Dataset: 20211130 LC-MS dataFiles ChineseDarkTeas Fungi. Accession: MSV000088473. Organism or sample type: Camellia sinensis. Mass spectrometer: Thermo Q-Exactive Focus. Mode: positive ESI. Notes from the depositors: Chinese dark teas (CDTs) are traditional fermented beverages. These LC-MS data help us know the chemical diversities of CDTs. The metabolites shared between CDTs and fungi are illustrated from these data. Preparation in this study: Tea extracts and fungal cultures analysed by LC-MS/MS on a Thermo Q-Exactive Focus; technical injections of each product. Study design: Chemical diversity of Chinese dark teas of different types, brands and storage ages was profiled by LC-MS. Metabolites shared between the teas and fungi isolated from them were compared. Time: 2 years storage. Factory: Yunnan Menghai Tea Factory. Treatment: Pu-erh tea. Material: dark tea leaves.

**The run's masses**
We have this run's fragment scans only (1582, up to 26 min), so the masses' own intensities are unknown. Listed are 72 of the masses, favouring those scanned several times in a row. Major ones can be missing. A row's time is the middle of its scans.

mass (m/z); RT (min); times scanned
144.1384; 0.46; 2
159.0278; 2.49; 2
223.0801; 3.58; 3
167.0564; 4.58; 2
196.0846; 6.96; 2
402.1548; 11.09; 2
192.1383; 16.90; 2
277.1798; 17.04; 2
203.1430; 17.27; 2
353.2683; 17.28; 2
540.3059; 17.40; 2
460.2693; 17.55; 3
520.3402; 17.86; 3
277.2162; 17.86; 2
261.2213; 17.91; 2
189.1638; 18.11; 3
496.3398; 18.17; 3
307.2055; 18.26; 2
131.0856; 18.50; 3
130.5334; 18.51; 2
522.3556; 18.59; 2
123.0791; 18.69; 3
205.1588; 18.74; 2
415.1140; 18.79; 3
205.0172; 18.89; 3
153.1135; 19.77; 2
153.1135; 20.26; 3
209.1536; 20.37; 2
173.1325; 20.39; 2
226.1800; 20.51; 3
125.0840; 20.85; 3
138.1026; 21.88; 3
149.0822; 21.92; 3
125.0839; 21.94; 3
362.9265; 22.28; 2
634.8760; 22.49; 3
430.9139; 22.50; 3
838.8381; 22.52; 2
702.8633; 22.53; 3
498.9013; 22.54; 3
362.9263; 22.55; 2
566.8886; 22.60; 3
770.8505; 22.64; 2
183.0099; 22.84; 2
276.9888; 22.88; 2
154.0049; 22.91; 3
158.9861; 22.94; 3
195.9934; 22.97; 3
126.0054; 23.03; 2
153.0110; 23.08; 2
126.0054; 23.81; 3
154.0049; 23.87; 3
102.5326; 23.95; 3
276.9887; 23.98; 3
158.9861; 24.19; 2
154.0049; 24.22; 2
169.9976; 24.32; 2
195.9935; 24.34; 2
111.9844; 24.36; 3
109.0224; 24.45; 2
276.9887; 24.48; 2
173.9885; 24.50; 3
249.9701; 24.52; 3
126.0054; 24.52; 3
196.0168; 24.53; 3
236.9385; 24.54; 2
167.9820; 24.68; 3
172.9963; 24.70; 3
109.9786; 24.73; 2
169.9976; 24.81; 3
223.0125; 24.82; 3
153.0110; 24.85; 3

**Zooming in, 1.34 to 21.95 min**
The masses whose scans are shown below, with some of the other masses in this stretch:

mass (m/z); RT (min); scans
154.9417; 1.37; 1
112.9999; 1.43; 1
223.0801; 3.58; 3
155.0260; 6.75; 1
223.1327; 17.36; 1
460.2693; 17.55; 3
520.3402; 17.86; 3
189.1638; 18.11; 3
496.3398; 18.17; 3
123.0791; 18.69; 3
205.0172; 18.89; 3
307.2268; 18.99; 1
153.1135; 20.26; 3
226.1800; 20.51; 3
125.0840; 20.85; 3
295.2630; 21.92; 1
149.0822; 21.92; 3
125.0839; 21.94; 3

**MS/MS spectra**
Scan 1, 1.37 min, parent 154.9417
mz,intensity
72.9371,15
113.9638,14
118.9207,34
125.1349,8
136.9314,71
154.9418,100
Reads as inorganic or metal-containing ion.

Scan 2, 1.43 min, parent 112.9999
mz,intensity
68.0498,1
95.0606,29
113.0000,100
Tentative composition CH6O4P+. May be an in-source fragment.

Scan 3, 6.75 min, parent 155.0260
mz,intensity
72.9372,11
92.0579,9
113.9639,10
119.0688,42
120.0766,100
Tentative composition C8H8ClO+. May be an in-source fragment. Some main peaks are unassigned, so the spectrum may be mixed.

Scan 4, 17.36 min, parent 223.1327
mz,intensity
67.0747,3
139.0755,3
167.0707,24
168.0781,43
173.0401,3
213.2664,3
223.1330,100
Ion C13H19O3+, likely [M+H]+ of C13H18O3; structure open. Likely class: Pyrans.
Assigned peaks:
139.0755: C8H11O2+
167.0707: C9H11O3+
168.0781: C9H12O3+•
223.1330: C13H19O3+ precursor

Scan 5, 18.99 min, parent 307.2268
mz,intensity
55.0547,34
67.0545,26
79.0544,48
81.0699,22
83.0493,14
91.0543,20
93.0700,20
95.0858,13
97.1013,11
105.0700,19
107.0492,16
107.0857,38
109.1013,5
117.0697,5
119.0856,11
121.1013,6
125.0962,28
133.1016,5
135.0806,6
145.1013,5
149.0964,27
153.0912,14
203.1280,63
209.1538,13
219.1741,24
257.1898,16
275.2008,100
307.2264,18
Tentatively the lipid FA 18:4;O methyl ester (C19H30O3, [M+H]+).
Assigned peaks:
55.0547: C4H7+
67.0545: C5H7+
79.0544: C6H7+
81.0699: C6H9+
83.0493: C5H7O+
91.0543: C7H7+
93.0700: C7H9+
95.0858: C7H11+
97.1013: C7H13+
105.0700: C8H9+
107.0492: C7H7O+
107.0857: C8H11+
109.1013: C8H13+
117.0697: C9H9+
119.0856: C9H11+
121.1013: C9H13+
125.0962: C8H13O+
133.1016: C10H13+
135.0806: C9H11O+
145.1013: C11H13+
149.0964: C10H13O+
153.0912: C9H13O2+
209.1538: C13H21O2+
219.1741: C15H23O+
257.1898: C18H25O+
275.2008: C18H27O2+
307.2264: C19H31O3+ precursor

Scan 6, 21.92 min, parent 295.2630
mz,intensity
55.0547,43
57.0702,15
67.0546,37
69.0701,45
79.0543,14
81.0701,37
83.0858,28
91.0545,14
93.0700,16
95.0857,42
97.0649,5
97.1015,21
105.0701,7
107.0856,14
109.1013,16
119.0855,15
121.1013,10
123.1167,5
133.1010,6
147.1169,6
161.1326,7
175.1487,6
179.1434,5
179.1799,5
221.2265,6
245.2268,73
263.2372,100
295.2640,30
Tentatively the lipid FA 18:1;O methyl ester (C19H36O3, [M+H-H2O]+).
Assigned peaks:
55.0547: C4H7+
57.0702: C4H9+
67.0546: C5H7+
69.0701: C5H9+
79.0543: C6H7+
81.0701: C6H9+
83.0858: C6H11+
91.0545: C7H7+
93.0700: C7H9+
95.0857: C7H11+
97.0649: C6H9O+
97.1015: C7H13+
105.0701: C8H9+
107.0856: C8H11+
109.1013: C8H13+
119.0855: C9H11+
121.1013: C9H13+
123.1167: C9H15+
133.1010: C10H13+
147.1169: C11H15+
161.1326: C12H17+
179.1434: C12H19O+
179.1799: C13H23+
221.2265: C16H29+
245.2268: C18H29+
263.2372: C18H31O+
295.2640: C19H35O2+ precursor

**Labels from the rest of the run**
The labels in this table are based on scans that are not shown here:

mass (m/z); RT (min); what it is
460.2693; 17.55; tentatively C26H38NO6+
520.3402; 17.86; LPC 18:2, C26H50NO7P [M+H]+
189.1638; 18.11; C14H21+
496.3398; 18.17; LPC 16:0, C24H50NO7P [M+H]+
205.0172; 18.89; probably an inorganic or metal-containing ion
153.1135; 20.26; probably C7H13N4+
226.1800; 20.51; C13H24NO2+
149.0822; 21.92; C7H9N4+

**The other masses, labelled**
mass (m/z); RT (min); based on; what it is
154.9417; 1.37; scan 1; probably an inorganic or metal-containing ion
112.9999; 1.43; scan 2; tentatively CH6O4P+
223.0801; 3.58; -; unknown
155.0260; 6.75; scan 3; tentatively C8H8ClO+ (the spectrum may be mixed)
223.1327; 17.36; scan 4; probably C13H18O3 [M+H]+
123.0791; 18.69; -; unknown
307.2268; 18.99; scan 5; tentatively FA 18:4;O methyl ester, C19H30O3 [M+H]+
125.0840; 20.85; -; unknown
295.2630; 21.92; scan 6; tentatively FA 18:1;O methyl ester, C19H36O3 [M+H-H2O]+
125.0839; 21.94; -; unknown